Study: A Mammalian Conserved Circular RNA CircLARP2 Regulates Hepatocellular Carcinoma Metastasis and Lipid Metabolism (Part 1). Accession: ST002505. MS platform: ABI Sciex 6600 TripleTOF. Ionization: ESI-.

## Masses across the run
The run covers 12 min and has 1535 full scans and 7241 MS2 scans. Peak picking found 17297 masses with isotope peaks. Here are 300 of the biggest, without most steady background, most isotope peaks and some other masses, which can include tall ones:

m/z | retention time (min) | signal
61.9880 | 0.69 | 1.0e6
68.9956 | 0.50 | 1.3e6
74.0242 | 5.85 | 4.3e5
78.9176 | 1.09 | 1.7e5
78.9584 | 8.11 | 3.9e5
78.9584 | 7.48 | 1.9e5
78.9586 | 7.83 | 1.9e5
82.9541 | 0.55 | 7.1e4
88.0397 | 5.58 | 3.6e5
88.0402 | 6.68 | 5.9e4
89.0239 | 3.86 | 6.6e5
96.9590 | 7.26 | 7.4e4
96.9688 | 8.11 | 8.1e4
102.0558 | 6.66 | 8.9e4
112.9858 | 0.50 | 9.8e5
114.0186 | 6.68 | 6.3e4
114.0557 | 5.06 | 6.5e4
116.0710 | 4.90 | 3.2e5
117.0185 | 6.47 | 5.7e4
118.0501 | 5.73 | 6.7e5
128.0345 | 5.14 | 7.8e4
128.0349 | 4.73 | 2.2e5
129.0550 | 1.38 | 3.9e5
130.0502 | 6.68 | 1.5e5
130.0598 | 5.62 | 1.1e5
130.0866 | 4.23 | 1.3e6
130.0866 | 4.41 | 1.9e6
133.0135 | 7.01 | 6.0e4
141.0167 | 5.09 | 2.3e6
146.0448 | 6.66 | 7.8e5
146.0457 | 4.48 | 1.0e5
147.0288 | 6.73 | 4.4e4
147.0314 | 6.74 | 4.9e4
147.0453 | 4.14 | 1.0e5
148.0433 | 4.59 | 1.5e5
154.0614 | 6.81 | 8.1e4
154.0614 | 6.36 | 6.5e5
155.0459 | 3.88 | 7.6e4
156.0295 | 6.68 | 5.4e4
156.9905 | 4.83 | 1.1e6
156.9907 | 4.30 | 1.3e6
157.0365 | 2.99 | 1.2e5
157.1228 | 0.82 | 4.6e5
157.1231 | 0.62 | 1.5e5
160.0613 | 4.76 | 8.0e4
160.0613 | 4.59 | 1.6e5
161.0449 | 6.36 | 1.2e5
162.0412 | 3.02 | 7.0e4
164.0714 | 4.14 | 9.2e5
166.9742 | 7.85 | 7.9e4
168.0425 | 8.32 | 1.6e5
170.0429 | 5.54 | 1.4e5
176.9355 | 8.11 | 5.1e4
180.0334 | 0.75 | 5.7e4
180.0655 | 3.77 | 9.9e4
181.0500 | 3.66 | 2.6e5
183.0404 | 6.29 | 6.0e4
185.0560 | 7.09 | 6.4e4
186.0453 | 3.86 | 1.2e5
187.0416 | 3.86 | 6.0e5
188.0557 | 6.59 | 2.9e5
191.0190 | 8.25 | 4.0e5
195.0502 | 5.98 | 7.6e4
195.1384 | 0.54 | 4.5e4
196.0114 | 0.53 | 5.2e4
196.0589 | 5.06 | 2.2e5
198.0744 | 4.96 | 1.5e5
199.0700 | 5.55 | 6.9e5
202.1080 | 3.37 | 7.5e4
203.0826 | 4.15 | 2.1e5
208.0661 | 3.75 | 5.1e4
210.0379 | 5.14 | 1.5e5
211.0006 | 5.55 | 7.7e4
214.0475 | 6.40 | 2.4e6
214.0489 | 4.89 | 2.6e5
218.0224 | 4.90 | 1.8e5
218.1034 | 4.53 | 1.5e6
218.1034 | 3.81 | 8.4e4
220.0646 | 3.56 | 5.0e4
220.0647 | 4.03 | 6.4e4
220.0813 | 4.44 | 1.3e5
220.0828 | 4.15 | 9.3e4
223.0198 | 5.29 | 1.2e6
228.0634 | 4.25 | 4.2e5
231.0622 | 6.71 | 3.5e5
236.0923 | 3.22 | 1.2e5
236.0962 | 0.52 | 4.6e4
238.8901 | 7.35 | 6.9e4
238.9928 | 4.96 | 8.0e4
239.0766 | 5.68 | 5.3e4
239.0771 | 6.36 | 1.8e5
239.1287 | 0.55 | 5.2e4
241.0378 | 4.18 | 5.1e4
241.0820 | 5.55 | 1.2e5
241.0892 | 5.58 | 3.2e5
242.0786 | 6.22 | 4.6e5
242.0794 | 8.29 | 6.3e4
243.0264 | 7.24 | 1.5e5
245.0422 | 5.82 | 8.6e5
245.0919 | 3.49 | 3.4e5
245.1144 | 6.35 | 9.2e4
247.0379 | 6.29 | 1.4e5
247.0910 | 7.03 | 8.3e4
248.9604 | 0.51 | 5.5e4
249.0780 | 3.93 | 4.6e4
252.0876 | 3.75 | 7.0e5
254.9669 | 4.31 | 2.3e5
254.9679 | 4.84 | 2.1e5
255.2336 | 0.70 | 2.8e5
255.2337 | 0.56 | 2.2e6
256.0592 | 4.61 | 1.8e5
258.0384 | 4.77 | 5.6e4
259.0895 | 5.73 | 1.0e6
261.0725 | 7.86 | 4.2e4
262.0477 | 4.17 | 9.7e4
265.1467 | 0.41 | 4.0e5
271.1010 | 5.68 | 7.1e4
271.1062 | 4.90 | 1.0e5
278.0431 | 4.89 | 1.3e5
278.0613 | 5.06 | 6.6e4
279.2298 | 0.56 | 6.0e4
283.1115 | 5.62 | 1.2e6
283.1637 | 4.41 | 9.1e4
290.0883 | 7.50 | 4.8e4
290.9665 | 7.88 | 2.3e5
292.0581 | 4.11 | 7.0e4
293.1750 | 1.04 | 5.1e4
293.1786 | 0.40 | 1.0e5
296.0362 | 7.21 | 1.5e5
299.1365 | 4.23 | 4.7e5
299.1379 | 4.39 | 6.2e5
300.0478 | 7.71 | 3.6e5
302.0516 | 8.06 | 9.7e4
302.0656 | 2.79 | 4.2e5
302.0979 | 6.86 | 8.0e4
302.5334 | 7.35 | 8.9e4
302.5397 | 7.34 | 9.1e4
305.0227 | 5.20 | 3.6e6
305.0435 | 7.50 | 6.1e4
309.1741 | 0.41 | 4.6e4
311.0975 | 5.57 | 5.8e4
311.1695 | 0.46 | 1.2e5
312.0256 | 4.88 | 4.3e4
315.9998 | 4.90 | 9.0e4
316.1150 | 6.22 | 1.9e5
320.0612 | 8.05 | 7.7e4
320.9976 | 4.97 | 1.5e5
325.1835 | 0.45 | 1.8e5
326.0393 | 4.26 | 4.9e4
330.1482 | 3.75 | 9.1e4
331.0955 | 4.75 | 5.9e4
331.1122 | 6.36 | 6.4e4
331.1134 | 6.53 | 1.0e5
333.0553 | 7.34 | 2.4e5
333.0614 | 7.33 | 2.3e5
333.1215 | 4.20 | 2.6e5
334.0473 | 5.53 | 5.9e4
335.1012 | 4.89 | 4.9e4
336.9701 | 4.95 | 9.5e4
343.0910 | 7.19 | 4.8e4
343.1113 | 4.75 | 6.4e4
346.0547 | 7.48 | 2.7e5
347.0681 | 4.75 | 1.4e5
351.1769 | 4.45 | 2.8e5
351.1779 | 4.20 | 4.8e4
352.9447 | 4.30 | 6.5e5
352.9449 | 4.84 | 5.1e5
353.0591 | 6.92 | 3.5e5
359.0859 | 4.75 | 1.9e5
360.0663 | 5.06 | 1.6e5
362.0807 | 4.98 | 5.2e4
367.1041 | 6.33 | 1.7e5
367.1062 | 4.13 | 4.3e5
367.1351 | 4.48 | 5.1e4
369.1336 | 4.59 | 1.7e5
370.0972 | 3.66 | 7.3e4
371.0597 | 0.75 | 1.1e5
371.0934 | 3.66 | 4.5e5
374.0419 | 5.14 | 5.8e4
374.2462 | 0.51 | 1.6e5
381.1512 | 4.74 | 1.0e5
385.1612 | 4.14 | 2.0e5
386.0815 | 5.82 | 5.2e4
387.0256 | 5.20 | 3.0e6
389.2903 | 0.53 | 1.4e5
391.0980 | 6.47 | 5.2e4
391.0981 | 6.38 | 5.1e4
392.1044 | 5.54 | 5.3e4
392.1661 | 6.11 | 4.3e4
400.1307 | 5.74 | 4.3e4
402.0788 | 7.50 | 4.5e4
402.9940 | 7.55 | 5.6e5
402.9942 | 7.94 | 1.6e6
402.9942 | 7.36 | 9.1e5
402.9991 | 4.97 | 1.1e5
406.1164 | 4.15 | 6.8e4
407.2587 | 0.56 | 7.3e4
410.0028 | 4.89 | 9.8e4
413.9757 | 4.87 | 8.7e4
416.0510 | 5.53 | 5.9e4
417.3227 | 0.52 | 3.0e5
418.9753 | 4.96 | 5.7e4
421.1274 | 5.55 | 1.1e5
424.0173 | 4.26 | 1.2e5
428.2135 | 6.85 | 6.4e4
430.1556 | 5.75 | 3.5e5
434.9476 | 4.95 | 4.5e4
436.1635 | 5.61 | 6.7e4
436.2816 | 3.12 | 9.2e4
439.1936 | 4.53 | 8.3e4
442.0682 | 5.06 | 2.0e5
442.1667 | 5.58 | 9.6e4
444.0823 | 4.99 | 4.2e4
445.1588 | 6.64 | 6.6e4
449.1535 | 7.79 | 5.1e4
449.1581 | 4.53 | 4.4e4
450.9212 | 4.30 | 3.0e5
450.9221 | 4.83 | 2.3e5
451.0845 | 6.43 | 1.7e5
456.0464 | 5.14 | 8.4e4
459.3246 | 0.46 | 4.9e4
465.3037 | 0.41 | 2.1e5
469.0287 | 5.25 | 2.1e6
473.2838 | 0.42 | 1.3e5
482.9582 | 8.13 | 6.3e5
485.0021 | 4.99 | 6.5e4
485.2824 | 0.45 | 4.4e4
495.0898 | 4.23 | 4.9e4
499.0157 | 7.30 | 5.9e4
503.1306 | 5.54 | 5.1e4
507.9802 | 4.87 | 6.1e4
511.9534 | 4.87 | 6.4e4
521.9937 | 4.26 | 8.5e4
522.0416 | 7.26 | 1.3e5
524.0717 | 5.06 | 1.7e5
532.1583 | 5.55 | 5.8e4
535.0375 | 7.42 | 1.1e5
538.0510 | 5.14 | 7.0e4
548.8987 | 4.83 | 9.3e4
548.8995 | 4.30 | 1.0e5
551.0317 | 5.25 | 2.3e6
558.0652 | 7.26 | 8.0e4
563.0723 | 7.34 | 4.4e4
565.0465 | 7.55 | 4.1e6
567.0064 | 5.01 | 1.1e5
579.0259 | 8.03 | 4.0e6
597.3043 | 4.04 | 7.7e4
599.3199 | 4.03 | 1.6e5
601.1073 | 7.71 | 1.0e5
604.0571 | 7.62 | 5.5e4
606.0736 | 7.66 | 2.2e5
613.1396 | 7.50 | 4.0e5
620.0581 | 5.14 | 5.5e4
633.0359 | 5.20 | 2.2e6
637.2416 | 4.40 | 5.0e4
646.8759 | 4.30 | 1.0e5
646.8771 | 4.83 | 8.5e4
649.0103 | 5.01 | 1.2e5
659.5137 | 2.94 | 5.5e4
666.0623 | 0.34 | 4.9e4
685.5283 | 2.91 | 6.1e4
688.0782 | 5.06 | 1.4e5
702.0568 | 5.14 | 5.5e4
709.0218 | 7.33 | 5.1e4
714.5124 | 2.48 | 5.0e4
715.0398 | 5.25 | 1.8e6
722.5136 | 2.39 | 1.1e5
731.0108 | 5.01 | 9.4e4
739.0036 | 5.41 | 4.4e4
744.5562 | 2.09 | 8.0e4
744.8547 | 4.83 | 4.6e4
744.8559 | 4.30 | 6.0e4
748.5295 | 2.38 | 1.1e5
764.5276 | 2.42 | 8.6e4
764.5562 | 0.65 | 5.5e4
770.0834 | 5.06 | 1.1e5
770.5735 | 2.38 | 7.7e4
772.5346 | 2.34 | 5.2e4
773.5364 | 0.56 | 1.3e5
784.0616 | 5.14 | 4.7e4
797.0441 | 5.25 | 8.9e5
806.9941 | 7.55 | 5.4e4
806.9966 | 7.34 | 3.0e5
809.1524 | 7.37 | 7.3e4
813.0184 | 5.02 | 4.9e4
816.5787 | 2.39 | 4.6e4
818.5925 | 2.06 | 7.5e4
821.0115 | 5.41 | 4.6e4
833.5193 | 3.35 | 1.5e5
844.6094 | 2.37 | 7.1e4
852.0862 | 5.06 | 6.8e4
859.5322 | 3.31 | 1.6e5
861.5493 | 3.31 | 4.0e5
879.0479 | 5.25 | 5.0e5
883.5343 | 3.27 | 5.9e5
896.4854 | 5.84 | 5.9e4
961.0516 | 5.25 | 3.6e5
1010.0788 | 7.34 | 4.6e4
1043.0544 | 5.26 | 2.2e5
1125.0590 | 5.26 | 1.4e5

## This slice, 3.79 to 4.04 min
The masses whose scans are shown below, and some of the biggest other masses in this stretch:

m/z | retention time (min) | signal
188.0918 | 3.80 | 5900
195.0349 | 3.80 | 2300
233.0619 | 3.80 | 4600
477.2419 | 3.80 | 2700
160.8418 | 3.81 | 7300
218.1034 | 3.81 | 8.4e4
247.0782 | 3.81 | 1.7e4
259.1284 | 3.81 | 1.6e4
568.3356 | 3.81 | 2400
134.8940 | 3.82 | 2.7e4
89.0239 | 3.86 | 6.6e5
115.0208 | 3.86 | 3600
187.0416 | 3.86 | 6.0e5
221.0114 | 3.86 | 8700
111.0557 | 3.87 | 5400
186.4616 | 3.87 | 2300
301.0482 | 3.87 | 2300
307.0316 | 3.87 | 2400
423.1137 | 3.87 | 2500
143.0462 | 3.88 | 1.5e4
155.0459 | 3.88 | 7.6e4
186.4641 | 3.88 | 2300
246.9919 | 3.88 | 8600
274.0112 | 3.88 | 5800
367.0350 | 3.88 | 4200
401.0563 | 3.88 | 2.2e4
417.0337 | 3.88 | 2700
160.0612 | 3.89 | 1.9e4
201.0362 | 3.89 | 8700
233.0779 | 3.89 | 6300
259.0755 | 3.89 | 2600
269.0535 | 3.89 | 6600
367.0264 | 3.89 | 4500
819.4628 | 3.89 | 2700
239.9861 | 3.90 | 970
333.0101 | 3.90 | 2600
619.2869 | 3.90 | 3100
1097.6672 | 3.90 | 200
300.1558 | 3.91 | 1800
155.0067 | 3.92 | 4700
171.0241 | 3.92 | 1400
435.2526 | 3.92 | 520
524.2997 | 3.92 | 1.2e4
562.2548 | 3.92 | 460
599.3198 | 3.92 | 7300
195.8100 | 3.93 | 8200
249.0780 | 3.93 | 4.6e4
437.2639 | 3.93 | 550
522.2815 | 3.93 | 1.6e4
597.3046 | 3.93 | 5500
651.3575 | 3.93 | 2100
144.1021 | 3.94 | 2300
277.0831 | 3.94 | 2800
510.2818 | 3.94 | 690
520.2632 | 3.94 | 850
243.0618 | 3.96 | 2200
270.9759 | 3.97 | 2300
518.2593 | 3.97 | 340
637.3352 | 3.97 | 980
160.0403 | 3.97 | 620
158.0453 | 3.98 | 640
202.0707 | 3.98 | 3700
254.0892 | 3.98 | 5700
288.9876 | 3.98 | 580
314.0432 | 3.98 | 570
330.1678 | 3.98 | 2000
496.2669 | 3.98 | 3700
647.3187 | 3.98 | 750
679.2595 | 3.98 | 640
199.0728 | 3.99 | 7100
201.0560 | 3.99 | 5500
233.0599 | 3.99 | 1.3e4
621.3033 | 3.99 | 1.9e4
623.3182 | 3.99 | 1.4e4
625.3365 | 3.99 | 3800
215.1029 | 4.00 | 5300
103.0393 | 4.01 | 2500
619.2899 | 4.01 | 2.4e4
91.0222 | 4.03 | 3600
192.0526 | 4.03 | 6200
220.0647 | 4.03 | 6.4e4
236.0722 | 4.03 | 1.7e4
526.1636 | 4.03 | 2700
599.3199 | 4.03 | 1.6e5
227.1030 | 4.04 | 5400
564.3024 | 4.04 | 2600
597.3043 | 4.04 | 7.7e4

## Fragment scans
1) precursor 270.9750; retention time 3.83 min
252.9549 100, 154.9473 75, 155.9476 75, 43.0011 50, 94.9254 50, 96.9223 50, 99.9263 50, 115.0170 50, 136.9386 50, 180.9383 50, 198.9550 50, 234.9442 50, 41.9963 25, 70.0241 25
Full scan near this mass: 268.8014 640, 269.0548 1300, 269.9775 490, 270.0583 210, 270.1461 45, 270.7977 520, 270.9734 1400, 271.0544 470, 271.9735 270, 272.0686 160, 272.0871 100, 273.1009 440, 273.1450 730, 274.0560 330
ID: Likely inorganic or metal-containing ion.

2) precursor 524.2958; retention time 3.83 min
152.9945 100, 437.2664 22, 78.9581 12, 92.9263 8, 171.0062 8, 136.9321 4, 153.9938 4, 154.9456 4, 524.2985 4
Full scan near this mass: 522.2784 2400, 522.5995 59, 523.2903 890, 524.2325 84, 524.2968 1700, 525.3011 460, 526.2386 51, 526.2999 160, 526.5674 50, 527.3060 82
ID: Probably LPS 18:0, C24H48NO9P, as [M-H]-.
Peaks:
78.9581: O3P-
152.9945: C3H6O5P-
171.0062: C3H8O6P-
437.2664: C21H42O7P- loss of C3H5NO2
524.2985: precursor

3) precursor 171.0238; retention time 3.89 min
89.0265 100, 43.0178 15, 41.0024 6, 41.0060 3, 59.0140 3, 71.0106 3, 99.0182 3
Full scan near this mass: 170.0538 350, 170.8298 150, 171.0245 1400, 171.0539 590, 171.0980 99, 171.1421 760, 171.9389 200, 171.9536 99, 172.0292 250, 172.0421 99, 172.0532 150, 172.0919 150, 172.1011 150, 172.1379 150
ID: Tentative composition C6H7N2O2S-. This ion alone may not settle the call. The spectrum may be mixed.
Peaks:
41.0024: C2HO-
43.0178: C2H3O-

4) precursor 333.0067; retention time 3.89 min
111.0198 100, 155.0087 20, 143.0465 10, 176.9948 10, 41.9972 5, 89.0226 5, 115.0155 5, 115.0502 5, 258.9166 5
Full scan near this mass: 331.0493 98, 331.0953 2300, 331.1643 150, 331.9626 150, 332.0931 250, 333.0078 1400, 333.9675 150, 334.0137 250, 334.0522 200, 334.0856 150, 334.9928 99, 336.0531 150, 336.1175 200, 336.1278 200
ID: Tentative formulas, best first: C10H10ClN4O5S-, score 0.17.

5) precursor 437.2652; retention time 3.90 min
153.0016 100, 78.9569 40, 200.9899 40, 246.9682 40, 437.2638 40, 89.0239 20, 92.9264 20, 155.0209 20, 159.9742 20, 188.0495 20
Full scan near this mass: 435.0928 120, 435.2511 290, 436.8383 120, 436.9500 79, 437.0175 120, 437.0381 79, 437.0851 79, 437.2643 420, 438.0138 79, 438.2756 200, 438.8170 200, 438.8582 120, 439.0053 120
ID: Comes out with scan 2, which has this ion among its fragments, so it may be a piece broken off in the ion source. Going by this scan only: The ion is C21H42O7P-. This scan alone may not settle the call. Some main peaks are unassigned, so the spectrum may be mixed. The spectrum may be mixed.

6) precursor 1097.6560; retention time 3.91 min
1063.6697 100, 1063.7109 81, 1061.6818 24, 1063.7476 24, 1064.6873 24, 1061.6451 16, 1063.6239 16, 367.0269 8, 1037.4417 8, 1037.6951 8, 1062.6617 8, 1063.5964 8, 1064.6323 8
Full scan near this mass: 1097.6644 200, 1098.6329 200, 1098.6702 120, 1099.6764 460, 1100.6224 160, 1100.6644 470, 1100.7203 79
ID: Precursor loses H2S to 1063.6697, HCl to 1061.6818.

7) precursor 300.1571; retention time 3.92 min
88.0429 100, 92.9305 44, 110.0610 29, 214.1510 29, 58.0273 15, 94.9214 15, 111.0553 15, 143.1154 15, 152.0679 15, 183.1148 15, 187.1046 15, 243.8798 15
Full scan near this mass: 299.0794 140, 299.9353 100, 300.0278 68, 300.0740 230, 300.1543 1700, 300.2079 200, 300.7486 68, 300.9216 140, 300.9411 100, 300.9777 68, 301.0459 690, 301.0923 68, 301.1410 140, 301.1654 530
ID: Tentative composition C13H22N3O5-. This scan alone may not settle the call. Some main peaks are unassigned, so the spectrum may be mixed.

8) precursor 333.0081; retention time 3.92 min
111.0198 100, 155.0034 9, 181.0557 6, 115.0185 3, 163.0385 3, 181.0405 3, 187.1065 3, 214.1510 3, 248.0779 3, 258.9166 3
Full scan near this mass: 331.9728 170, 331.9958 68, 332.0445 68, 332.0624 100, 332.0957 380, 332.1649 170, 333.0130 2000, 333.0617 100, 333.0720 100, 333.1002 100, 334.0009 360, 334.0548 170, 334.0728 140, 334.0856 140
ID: Unassigned.

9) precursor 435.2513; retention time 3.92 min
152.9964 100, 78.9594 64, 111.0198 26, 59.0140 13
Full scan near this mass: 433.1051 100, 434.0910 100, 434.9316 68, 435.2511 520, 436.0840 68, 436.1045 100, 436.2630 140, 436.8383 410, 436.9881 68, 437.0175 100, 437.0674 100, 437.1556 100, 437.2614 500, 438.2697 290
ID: The ion is C21H40O7P-. May be an in-source fragment.
Peaks:
59.0140: C2H3O2-
78.9594: O3P-
152.9964: C3H6O5P-

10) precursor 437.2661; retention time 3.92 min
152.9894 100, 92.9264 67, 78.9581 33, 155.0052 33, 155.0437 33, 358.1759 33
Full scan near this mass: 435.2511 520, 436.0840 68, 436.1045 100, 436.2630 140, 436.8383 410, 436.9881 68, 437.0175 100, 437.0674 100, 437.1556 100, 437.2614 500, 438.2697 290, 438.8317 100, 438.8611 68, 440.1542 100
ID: Comes out with scan 2, which has this ion among its fragments, so it may be a piece broken off in the ion source. Without that clue: Tentative composition C21H42O7P-.

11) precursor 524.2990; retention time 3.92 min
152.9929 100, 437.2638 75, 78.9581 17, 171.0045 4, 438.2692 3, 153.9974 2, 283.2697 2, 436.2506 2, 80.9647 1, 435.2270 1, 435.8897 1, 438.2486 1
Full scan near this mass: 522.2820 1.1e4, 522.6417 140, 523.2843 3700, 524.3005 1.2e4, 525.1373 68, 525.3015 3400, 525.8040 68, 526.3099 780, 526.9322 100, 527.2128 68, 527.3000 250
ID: Probably LPS 18:0, C24H48NO9P, as [M-H]-.

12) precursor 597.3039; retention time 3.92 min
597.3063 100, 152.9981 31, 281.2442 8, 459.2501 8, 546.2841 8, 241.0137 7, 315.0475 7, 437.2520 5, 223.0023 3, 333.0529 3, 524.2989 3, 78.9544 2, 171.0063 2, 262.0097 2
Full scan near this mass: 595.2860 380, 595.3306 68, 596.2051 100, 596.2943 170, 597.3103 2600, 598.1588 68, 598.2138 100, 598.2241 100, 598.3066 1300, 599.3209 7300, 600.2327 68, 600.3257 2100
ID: The ion is C27H50O12P-.

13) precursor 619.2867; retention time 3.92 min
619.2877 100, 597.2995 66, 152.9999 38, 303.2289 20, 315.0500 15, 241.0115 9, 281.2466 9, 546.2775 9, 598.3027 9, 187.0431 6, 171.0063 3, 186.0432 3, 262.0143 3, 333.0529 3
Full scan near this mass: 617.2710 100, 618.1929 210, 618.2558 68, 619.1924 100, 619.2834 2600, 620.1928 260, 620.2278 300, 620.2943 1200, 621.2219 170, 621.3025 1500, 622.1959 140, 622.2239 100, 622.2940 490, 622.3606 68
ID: The ion is C27H49NaO12P-. This ion alone may not settle the call.

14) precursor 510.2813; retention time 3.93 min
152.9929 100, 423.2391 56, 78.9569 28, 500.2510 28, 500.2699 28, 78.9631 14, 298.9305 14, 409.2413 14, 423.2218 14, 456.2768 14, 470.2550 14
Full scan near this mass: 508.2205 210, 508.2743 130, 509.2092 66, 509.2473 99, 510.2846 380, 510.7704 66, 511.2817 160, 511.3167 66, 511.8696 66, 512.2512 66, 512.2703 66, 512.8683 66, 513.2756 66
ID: The ion is C23H45NO9P-.

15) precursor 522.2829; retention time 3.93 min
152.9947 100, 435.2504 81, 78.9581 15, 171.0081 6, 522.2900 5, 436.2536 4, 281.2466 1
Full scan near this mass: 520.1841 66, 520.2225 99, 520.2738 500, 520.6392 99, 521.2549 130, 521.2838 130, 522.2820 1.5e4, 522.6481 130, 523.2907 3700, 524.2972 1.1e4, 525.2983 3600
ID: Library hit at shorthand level: LPS 18:1 | C24H46NO9P | [M-H]-.
Peaks:
78.9581: O3P-
152.9947: C3H6O5P-
435.2504: C21H40O7P- loss of C3H5NO2

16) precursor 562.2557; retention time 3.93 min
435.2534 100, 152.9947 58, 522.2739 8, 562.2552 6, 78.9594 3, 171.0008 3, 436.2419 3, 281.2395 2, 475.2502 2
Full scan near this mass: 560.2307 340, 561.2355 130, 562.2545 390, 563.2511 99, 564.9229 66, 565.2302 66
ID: Tentative formulas, best first: C29H41NO8P-, score 0.15.

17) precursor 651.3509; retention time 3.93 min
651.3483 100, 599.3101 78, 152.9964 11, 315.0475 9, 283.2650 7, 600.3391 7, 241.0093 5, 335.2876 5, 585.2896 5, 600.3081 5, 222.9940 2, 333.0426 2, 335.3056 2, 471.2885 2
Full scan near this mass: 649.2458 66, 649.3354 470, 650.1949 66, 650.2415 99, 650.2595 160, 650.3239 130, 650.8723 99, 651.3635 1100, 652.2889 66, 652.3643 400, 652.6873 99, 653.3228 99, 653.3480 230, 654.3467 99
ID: Tentative composition C31H56O12P-.

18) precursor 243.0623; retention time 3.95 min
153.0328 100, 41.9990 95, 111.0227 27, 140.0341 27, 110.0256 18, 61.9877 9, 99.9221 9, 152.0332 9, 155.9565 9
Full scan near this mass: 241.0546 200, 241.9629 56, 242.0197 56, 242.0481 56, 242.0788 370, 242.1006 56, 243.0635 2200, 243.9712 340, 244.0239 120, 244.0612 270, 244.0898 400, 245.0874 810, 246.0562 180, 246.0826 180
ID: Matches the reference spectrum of Pseudouridine. Formula C9H12N2O6, ion [M-H]-, structure O=c1[nH]cc(C2OC(CO)C(O)C2O)c(=O)[nH]1.
Peaks:
41.9990: CNO- cyanate
110.0256: C5H4NO2-
140.0341: C6H6NO3-

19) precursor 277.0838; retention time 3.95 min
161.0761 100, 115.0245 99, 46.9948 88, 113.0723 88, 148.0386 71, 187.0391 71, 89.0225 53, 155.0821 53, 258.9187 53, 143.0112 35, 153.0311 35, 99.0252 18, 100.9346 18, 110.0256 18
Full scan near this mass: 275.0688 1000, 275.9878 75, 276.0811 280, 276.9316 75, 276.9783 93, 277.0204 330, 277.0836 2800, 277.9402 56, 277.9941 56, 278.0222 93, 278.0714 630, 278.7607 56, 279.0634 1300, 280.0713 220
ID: Low-mass fragments fit 113.0723 C5H9N2O-, 110.0256 C5H4NO2-.

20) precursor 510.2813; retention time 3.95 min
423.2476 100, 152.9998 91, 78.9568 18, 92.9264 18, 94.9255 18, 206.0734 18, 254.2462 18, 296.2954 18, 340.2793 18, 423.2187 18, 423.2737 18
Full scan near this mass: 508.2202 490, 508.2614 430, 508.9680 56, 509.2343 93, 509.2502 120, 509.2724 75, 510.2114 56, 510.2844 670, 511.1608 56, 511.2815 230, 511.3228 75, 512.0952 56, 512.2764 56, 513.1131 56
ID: The ion is C23H45NO9P-.

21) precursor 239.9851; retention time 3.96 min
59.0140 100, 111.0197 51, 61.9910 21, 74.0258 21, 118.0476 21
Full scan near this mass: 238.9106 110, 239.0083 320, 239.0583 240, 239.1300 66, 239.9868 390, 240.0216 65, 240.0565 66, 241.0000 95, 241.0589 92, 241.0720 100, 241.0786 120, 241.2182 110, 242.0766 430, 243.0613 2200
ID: Not annotated.

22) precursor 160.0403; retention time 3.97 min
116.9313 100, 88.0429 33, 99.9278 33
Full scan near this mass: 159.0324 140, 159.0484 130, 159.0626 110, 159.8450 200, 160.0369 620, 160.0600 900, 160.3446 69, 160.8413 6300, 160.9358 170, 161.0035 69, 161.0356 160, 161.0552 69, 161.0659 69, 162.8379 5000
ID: Tentative composition C9H6NO2-. Some main peaks are unassigned, so the spectrum may be mixed.

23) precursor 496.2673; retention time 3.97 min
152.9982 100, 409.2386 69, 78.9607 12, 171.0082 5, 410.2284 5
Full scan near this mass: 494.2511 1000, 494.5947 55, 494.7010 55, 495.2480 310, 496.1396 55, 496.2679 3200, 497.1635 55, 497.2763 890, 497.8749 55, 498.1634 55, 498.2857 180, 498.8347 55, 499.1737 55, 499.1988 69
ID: Probably LPS 16:0, C22H44NO9P, as [M-H]-.
Peaks:
410.2284: C18H37NO7P- loss of C4H6O2

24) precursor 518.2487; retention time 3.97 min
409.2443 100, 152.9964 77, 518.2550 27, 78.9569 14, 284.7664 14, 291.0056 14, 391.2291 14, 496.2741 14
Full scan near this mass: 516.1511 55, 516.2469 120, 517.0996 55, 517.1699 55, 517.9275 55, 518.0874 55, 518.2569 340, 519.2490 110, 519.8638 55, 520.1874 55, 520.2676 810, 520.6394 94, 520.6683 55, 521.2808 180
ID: Tentative composition C22H42NNaO9P-. This ion alone may not settle the call.

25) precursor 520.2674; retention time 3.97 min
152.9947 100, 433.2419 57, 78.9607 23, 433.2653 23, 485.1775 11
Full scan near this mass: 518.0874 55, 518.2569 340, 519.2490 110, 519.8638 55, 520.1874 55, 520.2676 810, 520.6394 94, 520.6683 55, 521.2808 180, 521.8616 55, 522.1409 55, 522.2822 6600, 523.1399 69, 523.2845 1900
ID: Tentatively the lipid LPS 18:2 (C24H44NO9P, [M-H]-).

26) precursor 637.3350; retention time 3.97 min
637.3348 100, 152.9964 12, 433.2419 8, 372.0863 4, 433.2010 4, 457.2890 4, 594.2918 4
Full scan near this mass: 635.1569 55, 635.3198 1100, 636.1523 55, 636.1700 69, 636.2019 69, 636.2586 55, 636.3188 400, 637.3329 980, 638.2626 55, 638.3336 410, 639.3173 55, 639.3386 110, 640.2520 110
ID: Probably LPI 21:2, C30H55O12P, as [M-H]-. This scan alone may not settle the call.
Peaks:
152.9964: C3H6O5P-
433.2010: C20H34O8P-
433.2419: C21H37O9-
457.2890: C28H42O3P-
637.3348: precursor

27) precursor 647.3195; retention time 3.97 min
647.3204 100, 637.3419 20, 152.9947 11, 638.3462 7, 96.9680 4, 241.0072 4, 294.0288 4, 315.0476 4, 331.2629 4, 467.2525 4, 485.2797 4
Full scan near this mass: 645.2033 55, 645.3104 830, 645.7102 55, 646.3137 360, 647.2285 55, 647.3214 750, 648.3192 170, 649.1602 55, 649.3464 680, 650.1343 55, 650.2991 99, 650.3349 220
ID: Tentative composition C31H52O12P-.

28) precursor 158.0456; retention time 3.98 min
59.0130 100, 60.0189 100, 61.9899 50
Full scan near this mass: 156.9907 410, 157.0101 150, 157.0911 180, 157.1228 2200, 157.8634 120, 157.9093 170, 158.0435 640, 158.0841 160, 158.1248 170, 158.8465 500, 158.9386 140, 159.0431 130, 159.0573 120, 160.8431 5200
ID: Tentative composition C6H8NO4-. This ion alone may not settle the call. Some main peaks are unassigned, so the spectrum may be mixed. The spectrum may be mixed.

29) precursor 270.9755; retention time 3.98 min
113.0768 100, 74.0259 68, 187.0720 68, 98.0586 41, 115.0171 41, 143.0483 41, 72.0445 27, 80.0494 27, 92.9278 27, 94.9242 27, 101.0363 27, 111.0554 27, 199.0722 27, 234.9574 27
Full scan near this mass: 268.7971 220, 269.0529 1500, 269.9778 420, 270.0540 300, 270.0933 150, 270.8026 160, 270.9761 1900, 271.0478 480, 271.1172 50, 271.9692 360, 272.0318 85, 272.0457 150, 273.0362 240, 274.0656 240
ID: Unknown.

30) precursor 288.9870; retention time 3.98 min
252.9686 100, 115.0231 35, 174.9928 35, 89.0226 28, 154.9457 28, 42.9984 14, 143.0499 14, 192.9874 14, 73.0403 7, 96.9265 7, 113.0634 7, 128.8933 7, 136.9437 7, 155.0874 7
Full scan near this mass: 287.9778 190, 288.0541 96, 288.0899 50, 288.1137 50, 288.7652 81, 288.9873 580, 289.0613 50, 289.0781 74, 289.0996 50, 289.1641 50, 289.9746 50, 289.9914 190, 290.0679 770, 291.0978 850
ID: Likely inorganic or metal-containing ion. This scan alone may not settle the call.

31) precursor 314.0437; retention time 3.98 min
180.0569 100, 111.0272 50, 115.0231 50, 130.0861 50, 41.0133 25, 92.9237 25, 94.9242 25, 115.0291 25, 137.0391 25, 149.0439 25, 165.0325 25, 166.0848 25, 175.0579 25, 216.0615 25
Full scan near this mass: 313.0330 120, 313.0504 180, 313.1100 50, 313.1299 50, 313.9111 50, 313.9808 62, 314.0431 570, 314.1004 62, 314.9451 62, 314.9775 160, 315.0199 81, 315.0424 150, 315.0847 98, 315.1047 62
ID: Tentative formulas, best first: C11H12N3O6S-, score 0.10.

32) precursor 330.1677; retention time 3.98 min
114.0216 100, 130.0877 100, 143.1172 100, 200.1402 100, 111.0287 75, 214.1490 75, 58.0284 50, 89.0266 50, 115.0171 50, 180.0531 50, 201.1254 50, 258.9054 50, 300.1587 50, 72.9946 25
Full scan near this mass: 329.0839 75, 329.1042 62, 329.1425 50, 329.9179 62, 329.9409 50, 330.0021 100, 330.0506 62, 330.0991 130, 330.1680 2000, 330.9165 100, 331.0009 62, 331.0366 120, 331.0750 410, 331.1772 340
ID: Precursor loses CH2O to 300.1587, C5H7NO3 to 201.1254.

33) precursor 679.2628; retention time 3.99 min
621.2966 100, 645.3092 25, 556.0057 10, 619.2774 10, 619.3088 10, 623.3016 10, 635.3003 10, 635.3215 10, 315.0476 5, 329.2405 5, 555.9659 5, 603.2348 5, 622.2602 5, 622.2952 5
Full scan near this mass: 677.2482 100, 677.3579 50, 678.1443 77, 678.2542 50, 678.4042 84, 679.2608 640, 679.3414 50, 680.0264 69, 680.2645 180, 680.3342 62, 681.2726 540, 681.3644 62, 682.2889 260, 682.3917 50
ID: Tentative composition C31H49ClO12P-. This ion alone may not settle the call. Some main peaks are unassigned, so the spectrum may be mixed.

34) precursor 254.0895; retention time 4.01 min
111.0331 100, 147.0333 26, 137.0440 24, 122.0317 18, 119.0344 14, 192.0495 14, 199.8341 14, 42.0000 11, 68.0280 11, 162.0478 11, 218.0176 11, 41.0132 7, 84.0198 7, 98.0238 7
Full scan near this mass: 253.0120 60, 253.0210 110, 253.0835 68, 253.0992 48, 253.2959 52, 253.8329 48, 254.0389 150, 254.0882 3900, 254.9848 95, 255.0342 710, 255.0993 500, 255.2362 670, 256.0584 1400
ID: Tentative composition C9H12N5O4-.
Peaks:
98.0238: C4H4NO2-
119.0344: C4H7O4-

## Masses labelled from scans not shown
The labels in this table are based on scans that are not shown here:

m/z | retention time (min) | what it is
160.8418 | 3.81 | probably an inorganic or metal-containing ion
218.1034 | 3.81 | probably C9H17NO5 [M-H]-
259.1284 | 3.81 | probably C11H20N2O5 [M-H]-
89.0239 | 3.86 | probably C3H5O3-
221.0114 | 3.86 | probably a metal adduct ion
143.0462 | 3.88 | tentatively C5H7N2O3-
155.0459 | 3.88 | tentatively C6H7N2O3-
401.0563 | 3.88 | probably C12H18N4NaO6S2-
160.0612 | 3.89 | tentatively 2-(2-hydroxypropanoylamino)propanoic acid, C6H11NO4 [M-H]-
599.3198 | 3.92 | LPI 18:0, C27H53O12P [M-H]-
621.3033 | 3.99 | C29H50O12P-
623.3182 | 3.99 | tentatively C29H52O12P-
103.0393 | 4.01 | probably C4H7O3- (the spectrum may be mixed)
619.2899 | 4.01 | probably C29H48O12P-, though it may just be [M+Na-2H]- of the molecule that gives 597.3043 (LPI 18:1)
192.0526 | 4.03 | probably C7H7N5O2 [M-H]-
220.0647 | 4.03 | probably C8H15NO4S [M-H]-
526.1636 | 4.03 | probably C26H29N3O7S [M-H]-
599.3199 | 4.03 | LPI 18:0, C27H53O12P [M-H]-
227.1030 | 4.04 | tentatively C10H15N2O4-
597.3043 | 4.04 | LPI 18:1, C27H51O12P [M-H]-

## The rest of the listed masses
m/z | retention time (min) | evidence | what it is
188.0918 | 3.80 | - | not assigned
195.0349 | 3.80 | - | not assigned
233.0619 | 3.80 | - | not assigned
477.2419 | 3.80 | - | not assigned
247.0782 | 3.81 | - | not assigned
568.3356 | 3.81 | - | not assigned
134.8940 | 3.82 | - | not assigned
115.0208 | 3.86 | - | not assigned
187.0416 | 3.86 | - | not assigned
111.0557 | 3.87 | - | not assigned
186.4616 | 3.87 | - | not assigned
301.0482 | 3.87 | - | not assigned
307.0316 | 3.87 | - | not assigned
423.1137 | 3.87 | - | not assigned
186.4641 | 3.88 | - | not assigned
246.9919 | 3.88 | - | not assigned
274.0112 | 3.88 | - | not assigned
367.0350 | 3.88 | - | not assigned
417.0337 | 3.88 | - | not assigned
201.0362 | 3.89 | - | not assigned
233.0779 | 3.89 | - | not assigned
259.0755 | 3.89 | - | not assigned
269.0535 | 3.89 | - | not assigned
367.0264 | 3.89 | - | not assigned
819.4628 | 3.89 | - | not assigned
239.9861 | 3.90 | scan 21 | not assigned
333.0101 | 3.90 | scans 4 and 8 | not assigned
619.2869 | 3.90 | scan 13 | probably C27H49NaO12P-
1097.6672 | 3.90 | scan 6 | not assigned
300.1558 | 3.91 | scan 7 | tentatively C13H22N3O5- (the spectrum may be mixed)
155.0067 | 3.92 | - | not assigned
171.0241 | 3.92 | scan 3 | tentatively C6H7N2O2S- (the spectrum may be mixed)
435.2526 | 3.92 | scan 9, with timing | C21H40O7P-, probably an in-source fragment of the molecule that gives 522.2815 (putatively LPS 18:1)
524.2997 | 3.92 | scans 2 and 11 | likely LPS 18:0, C24H48NO9P [M-H]-
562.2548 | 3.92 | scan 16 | not assigned
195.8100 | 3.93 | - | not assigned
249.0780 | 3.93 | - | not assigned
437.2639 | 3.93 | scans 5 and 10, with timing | C21H42O7P-, probably an in-source fragment of the molecule that gives 524.2997 (likely LPS 18:0)
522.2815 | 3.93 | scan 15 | putatively LPS 18:1, C24H46NO9P [M-H]-
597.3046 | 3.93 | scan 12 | probably C27H50O12P-
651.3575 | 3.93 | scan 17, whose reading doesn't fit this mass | not assigned
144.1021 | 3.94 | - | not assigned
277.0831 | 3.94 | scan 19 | not assigned
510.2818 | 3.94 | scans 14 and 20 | probably C23H45NO9P-
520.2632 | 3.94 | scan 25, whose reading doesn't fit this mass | not assigned
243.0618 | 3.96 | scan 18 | putatively Pseudouridine, C9H12N2O6 [M-H]-
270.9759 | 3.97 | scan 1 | probably an inorganic or metal-containing ion
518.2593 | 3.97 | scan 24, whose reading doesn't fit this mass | not assigned
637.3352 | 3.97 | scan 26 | likely LPI 21:2, C30H55O12P [M-H]-
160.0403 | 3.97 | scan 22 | tentatively C9H6NO2- (the spectrum may be mixed)
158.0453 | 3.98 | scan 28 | tentatively C6H8NO4- (the spectrum may be mixed)
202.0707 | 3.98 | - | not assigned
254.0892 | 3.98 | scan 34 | tentatively C9H12N5O4-
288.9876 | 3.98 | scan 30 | probably an inorganic or metal-containing ion
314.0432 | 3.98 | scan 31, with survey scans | probably an isotope peak of 312.0467
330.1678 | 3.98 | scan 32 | not assigned
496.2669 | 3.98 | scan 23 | likely LPS 16:0, C22H44NO9P [M-H]-
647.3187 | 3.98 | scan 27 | tentatively C31H52O12P-
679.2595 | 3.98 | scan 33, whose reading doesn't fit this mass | not assigned
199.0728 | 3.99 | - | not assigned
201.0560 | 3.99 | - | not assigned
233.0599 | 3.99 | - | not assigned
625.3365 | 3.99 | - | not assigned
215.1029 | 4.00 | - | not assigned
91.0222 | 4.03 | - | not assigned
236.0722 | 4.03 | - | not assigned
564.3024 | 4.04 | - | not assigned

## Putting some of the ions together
- At 3.92 min, 2 masses probably come from one molecule, likely LPS 18:0 (C24H48NO9P): 524.2997 [M-H]- and 437.2639 fragment.
- At 3.93 min, 2 masses probably come from one molecule, putatively LPS 18:1 (C24H46NO9P): 522.2815 [M-H]- and 435.2526 fragment.